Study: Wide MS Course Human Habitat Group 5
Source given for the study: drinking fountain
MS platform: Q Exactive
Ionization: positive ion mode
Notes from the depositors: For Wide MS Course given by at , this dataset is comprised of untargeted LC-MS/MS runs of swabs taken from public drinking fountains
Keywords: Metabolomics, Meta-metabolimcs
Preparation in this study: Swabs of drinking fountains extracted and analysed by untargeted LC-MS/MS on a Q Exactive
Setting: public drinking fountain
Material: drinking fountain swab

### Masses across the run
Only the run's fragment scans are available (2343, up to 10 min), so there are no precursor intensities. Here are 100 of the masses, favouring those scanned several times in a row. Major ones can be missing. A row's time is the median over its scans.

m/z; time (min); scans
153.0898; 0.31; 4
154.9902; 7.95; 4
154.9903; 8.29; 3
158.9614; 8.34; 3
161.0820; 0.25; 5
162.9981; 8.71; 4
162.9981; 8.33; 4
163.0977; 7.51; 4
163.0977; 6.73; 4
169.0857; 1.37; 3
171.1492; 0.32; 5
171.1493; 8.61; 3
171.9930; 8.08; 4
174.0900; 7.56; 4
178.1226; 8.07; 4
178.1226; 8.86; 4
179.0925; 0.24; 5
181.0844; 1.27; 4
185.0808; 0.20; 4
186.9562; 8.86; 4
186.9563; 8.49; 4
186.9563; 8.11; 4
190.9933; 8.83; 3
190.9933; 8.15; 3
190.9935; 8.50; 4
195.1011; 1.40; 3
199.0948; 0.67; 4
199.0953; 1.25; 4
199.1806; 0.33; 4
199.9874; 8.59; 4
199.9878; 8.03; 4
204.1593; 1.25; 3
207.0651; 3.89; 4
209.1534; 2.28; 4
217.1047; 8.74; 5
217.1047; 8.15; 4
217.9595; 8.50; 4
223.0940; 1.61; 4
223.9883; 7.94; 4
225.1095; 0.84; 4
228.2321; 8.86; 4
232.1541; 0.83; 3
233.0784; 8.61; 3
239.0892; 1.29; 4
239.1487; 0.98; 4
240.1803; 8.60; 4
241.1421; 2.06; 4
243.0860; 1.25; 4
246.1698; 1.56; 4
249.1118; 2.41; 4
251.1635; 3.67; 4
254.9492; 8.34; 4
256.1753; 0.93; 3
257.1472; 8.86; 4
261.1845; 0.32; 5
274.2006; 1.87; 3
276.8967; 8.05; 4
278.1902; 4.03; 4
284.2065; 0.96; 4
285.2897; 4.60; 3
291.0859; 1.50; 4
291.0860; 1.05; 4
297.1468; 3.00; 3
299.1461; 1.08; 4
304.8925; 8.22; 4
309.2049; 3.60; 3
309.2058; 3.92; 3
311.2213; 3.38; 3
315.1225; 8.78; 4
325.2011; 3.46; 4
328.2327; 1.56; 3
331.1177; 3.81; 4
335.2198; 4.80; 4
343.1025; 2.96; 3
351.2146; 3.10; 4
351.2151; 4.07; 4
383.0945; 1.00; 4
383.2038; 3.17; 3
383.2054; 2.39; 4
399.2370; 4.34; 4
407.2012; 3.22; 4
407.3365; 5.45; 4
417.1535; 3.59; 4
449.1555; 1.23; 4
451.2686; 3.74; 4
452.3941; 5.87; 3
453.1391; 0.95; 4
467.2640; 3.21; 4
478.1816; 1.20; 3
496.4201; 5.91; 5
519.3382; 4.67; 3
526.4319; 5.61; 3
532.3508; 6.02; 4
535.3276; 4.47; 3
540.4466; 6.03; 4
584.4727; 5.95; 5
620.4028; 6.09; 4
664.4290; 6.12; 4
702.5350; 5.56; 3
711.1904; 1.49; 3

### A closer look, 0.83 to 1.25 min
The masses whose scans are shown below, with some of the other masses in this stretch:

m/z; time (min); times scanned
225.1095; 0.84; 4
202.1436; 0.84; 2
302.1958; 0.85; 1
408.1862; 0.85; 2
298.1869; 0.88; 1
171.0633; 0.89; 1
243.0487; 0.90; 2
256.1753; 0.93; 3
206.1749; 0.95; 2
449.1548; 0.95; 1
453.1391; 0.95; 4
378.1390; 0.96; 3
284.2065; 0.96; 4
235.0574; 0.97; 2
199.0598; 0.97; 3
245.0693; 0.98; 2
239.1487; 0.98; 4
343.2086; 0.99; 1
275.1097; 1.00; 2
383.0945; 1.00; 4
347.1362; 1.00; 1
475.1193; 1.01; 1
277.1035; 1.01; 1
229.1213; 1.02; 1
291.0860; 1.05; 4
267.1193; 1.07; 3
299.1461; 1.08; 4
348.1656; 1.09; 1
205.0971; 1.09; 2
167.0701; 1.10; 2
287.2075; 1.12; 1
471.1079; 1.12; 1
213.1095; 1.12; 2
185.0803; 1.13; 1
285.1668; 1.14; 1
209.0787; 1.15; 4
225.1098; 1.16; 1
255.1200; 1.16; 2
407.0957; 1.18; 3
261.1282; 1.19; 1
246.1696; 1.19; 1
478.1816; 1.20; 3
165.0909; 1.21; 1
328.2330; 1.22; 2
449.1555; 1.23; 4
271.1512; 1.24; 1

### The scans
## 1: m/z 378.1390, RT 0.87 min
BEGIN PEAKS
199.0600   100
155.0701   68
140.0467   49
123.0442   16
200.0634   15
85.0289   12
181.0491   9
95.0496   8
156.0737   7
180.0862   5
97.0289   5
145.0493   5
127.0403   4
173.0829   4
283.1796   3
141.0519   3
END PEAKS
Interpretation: [M+NH4]+ of C15H20O10: Glucosyringic acid, COc1cc(C(=O)O)cc(OC)c1OC1OC(CO)C(O)C(O)C1O, or an isomer much like it. Confidence 0.94. Likely class: Tannins.
Structure candidates for C15H20O10 [M+NH4]+, most likely first:
Glucosyringic acid, COc1cc(C(=O)O)cc(OC)c1OC1OC(CO)C(O)C(O)C1O 0.40
Benzoic acid + 1O, 2MeO, O-Hex, COc1cc(C(=O)OC2OC(CO)C(O)C(O)C2O)cc(OC)c1O 0.12
something else 0.48
Fragment ions:
85.0289 = C4H5O2+
95.0496 = C6H7O+
97.0289 = C5H5O2+
123.0442 = C7H7O2+
140.0467 = C7H8O3+•
145.0493 = C6H9O4+
155.0701 = C8H11O3+
180.0862 = C6H14NO5+
181.0491 = C9H9O4+
199.0600 = C9H11O5+

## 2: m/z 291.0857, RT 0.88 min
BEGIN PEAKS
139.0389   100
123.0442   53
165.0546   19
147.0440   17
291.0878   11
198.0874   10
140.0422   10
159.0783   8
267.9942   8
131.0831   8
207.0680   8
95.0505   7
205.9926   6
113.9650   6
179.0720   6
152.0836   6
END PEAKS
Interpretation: Tentatively epicatechin, Oc1cc(O)c2c(c1)OC(c1ccc(O)c(O)c1)C(O)C2 (C15H14O6, [M+H]+). Confidence 0.66.
Structure candidates for C15H14O6 [M+H]+, most likely first:
epicatechin, Oc1cc(O)c2c(c1)OC(c1ccc(O)c(O)c1)C(O)C2 0.66
Oc1cc(O)c(CC2OC2c2ccc(O)c(O)c2)c(O)c1 0.03
something else 0.31
Fragment ions:
123.0442 = C7H7O2+
139.0389 = C7H7O3+
147.0440 = C9H7O2+
165.0546 = C9H9O3+
291.0878 = precursor

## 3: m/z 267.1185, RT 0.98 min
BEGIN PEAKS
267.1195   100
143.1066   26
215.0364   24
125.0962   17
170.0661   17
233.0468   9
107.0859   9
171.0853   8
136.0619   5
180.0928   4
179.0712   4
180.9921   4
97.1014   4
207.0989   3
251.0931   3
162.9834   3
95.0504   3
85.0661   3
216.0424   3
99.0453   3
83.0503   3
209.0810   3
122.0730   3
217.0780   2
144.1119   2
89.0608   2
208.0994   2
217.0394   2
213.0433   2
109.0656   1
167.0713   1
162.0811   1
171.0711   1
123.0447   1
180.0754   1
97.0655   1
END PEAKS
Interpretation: Small ions: 143.1066 C8H15O2+, 136.0619 C5H6N5+, 125.0962 C8H13O+, 107.0859 C8H11+. Possible markers: 136.0619 (protonated adenine).

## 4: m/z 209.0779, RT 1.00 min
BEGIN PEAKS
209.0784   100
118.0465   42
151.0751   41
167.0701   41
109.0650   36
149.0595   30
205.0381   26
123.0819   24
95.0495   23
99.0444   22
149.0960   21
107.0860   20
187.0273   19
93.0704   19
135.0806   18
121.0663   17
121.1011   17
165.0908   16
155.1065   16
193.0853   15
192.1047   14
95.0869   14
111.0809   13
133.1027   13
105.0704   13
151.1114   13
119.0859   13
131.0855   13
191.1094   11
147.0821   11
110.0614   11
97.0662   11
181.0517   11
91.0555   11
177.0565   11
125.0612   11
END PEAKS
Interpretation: Composition C9H14NaO4+; not identified further. Another ion of the same compound would help confirm this.

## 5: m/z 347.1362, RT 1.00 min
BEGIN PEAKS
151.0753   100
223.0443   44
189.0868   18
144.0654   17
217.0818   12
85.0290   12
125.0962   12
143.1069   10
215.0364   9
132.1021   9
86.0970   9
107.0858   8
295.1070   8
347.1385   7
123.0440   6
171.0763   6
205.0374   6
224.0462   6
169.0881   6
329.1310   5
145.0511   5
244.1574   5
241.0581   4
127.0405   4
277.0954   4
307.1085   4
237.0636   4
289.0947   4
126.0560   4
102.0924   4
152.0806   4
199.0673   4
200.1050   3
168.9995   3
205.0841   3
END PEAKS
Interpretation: Small ions: 171.0763 C7H11N2O3+, 145.0511 C7H5N4+, 144.0654 C6H10NO3+, 143.1069 C8H15O2+, 132.1021 C6H14NO2+, 125.0962 C8H13O+, 123.0440 C7H7O2+, 107.0858 C8H11+, 86.0970 C5H12N+, 85.0290 C4H5O2+.

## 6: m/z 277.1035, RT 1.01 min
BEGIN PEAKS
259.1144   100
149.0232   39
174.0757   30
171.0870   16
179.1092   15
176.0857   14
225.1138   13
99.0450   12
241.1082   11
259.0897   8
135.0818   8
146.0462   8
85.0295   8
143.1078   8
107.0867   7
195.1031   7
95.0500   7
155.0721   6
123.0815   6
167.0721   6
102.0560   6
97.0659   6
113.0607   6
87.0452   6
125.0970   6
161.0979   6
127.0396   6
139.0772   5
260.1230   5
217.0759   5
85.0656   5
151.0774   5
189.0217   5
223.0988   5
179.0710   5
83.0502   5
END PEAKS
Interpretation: Small ions: 171.0870 C6H11N4O2+, 146.0462 C6H4N5+, 127.0396 C6H7O3+.

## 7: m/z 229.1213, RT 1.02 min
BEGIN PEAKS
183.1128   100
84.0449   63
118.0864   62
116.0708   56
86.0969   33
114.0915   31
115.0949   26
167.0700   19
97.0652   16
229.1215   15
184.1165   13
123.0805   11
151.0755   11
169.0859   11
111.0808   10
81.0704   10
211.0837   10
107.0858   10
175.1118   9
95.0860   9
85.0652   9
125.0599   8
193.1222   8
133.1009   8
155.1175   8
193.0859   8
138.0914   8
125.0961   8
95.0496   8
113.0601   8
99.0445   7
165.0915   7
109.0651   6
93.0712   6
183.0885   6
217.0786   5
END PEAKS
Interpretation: Losses from the precursor: C6H6 to 151.0755. Small ions: 165.0915 C10H13O2+, 133.1009 C10H13+, 125.0961 C8H13O+, 125.0599 C7H9O2+, 113.0601 C6H9O2+, 111.0808 C7H11O+, 109.0651 C7H9O+, 107.0858 C8H11+, 99.0445 C5H7O2+, 97.0652 C6H9O+, 95.0860 C7H11+, 95.0496 C6H7O+, 86.0969 C5H12N+, 85.0652 C5H9O+, 81.0704 C6H9+. Possible markers: 86.0969 (leucine or isoleucine immonium).

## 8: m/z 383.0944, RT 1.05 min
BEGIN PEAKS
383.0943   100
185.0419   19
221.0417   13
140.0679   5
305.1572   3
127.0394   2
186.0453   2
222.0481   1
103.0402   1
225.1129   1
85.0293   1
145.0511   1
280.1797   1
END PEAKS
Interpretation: Elutes with scan 1, and the two masses fit one molecule, C15H20O10, as [M+NH4]+ there and [M+Na]+ here. The ion is then C15H20NaO10+.
Structure candidates for C15H20O10 [M+Na]+, most likely first:
Benzoic acid + 1O, 2MeO, O-Hex, COc1cc(C(=O)OC2OC(CO)C(O)C(O)C2O)cc(OC)c1O 0.11
Glucosyringic acid, COc1cc(C(=O)O)cc(OC)c1OC1OC(CO)C(O)C(O)C1O 0.10
COc1cc(C(=O)OC2OC(CO)C(O)C(O)C2O)cc(O)c1OC 0.06
something else 0.73
Fragment ions:
85.0293 = C4H5O2+
127.0394 = C6H7O3+
185.0419 = C6H10NaO5+
221.0417 = C9H10NaO5+
225.1129 = C12H17O4+
383.0943 = precursor

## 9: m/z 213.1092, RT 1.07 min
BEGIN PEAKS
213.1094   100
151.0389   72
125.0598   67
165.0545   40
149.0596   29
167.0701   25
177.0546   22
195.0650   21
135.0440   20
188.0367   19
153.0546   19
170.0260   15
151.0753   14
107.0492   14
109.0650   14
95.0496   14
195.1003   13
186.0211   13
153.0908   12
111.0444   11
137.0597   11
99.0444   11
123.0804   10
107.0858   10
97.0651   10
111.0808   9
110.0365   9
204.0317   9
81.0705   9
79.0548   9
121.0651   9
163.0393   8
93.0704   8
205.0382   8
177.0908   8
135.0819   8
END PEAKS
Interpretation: Best ion formula, uncertain: C9H18NaO4+. The call may need more than this one scan.

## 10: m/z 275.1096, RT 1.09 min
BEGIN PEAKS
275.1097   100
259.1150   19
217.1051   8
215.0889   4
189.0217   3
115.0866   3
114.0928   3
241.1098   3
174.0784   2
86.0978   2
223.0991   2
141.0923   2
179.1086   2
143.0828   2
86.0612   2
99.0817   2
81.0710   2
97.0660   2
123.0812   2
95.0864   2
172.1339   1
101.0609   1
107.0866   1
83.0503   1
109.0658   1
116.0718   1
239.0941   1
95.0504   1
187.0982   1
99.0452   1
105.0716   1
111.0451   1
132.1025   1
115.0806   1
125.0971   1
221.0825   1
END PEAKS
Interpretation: Losses from the precursor: C2H4O2 to 215.0889. Small ions: 115.0866 C5H11N2O+.

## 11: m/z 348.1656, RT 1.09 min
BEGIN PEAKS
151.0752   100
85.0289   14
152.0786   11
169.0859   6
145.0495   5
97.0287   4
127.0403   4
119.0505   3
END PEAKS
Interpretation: Likely COc1cc(CCO)ccc1OC1OC(CO)C(O)C(O)C1O or a close isomer (C15H22O8, [M+NH4]+). Confidence 0.80. Likely class: Organooxygen compounds.
Structure candidates for C15H22O8 [M+NH4]+, most likely first:
COc1cc(CCO)ccc1OC1OC(CO)C(O)C(O)C1O 0.12
COc1cc(CCOC2OC(CO)C(O)C(O)C2O)ccc1O 0.08
COc1ccc(CCO)cc1OC1OC(CO)C(O)C(O)C1O (in silico) 0.03
something else 0.77
Fragment ions:
85.0289 = C4H5O2+
97.0287 = C5H5O2+
145.0495 = C6H9O4+
151.0752 = C9H11O2+
169.0859 = C9H13O3+

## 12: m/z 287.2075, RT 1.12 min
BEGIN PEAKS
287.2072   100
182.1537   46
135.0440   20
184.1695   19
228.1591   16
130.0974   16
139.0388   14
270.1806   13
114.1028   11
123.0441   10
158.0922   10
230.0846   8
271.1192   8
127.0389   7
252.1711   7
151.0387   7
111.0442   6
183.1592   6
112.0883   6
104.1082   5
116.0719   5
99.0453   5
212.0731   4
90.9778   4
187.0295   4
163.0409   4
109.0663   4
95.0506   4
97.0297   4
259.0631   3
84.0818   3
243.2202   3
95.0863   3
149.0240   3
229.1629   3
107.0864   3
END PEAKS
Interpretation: Best ion formula, uncertain: C13H27N4O3+. Confidence 0.57.
Fragment ions:
95.0863 = C7H11+
107.0864 = C8H11+
111.0442 = C6H7O2+
114.1028 = C5H12N3+
123.0441 = C7H7O2+
127.0389 = C6H7O3+
130.0974 = C5H12N3O+
135.0440 = C8H7O2+
139.0388 = C7H7O3+
149.0240 = C8H5O3+
151.0387 = C8H7O3+
158.0922 = C6H12N3O2+
182.1537 = C11H20NO+
184.1695 = C11H22NO+
228.1591 = C12H22NO3+ (CH5N3 lost)
252.1711 = C13H22N3O2+ (H2O + NH3 lost)
270.1806 = C13H24N3O3+ (NH3 lost)
287.2072 = precursor

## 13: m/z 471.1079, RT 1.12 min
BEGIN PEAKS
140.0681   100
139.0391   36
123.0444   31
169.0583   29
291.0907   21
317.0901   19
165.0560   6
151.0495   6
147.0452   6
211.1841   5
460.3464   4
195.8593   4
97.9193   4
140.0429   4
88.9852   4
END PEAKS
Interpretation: Small ions: 139.0391 C7H7O3+, 123.0444 C7H7O2+.

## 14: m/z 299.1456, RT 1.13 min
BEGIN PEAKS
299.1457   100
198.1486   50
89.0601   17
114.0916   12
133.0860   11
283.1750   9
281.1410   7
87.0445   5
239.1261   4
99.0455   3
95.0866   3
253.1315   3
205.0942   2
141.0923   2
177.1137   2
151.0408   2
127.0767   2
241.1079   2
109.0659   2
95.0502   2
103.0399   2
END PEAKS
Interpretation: Best ion formula, uncertain: C13H24NaO6+. A better scan would help confirm this.

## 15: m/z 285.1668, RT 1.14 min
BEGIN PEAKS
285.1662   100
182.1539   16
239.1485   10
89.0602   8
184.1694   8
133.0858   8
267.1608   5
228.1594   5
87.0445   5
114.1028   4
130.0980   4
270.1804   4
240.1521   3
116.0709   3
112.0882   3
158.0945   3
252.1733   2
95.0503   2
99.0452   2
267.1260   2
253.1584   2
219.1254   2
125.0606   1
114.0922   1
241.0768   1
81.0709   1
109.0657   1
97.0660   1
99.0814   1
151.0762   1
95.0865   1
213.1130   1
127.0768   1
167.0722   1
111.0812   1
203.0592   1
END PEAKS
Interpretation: Small ions: 133.0858 C6H13O3+, 114.1028 C5H12N3+, 89.0602 C4H9O2+, 87.0445 C4H7O2+. Possible markers: 133.0858 (polyethylene glycol unit), 89.0602 (polyethylene glycol unit).

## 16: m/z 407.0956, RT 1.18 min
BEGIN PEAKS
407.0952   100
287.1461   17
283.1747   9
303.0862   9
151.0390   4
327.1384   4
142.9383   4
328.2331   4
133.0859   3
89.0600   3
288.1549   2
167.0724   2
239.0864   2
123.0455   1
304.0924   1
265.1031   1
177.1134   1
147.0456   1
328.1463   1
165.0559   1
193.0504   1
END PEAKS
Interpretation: Losses from the precursor: SO3 to 327.1384. Small ions: 133.0859 C6H13O3+, 89.0600 C4H9O2+. Possible markers: 133.0859 (polyethylene glycol unit), 89.0600 (polyethylene glycol unit).

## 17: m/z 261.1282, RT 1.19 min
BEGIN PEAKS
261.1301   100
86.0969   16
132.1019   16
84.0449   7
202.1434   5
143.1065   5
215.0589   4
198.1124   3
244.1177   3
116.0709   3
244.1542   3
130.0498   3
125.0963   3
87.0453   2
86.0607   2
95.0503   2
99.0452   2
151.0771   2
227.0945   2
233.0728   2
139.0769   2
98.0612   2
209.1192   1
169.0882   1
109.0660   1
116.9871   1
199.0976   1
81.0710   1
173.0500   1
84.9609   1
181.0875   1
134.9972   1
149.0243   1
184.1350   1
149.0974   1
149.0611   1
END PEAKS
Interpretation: Small ions: 143.1065 C8H15O2+, 132.1019 C6H14NO2+, 130.0498 C5H8NO3+, 125.0963 C8H13O+, 116.0709 C5H10NO2+, 86.0969 C5H12N+, 86.0607 C4H8NO+, 84.0449 C4H6NO+. Possible markers: 86.0969 (leucine or isoleucine immonium), 84.0449 (glutamate or glutamine fragment).

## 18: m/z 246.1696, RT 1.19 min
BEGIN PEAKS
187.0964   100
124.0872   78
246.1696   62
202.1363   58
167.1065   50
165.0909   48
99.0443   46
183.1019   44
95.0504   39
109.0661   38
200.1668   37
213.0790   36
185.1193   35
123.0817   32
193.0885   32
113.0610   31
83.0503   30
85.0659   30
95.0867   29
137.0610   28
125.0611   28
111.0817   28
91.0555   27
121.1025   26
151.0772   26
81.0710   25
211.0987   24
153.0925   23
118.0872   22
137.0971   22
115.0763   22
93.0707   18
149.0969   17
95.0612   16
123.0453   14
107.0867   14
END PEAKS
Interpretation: Best ion formula, uncertain: C12H24NO4+.

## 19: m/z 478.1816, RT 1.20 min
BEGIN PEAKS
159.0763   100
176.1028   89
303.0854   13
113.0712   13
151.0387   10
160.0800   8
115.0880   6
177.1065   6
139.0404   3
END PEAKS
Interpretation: Small ions: 159.0763 C6H11N2O3+, 113.0712 C5H9N2O+.

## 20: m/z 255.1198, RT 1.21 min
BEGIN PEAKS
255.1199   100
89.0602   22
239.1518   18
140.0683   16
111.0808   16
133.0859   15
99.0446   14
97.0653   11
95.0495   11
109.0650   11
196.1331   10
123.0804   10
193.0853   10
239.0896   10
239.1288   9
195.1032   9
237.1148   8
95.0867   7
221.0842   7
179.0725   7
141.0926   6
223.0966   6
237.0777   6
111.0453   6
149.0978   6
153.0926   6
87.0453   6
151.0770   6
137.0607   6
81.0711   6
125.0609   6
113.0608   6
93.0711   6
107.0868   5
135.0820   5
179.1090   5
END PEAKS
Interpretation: Best ion formula, uncertain: C11H20NaO5+. The call may need more than this one scan.

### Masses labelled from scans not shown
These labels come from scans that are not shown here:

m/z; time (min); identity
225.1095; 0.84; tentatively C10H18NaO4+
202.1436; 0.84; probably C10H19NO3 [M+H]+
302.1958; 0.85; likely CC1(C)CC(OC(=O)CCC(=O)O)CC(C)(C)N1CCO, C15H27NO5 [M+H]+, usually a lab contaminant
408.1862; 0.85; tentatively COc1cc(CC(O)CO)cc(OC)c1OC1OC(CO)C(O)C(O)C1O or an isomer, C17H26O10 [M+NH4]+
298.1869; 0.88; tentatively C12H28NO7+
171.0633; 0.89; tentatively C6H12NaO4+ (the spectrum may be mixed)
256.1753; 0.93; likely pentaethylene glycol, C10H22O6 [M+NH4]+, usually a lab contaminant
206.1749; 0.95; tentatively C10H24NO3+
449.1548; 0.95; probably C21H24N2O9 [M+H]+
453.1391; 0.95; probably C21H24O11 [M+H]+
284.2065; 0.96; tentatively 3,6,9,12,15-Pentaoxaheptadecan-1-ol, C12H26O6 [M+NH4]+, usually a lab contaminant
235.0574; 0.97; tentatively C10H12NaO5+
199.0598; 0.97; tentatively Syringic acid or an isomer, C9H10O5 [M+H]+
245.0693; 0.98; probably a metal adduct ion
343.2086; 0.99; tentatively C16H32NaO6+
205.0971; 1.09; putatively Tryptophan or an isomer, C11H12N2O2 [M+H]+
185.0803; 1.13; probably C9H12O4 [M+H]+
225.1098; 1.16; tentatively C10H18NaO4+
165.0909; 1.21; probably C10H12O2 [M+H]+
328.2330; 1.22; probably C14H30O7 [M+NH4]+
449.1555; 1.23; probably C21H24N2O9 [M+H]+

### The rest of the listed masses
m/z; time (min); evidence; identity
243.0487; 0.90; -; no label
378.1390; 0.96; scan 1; Glucosyringic acid or an isomer, C15H20O10 [M+NH4]+
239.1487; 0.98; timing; probably [M+H]+ of the molecule that gives 256.1753 (likely pentaethylene glycol), usually a lab contaminant
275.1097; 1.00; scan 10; no label
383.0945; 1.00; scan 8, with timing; probably [M+Na]+ of the molecule that gives 378.1390 (Glucosyringic acid or an isomer)
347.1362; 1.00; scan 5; no label
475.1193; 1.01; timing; probably [M+Na]+ of the molecule that gives 453.1391 (C21H24O11)
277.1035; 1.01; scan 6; no label
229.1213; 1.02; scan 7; no label
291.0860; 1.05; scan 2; tentatively epicatechin, C15H14O6 [M+H]+
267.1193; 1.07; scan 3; no label
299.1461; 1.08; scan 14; tentatively C13H24NaO6+
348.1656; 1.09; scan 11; likely COc1cc(CCO)ccc1OC1OC(CO)C(O)C(O)C1O or an isomer, C15H22O8 [M+NH4]+
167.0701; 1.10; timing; probably [M+H-H2O]+ of the molecule that gives 185.0803 (C9H12O4)
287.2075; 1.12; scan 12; tentatively C13H27N4O3+
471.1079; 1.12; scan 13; no label
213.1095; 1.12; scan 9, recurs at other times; tentatively C9H18NaO4+ (perhaps background, or a peak's tail)
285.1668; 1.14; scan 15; no label
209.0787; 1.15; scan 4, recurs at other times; probably C9H14NaO4+ (perhaps background, or a peak's tail)
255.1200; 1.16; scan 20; tentatively C11H20NaO5+
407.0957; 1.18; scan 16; no label
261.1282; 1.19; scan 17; no label
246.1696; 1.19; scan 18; tentatively C12H24NO4+
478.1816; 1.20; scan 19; no label
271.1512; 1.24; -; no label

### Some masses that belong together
- At 0.93 min, 2 masses probably come from one molecule, likely pentaethylene glycol (C10H22O6), usually a lab contaminant: 256.1753 [M+NH4]+ and 239.1487 [M+H]+.
- At 0.95 min, 2 masses probably come from one molecule, C21H24O11: 453.1391 [M+H]+ and 475.1193 [M+Na]+.
- At 0.96 min, 2 masses probably come from one molecule, Glucosyringic acid or an isomer (C15H20O10): 378.1390 [M+NH4]+ and 383.0945 [M+Na]+.
- At 1.13 min, 2 masses probably come from one molecule, C9H12O4: 185.0803 [M+H]+ and 167.0701 [M+H-H2O]+.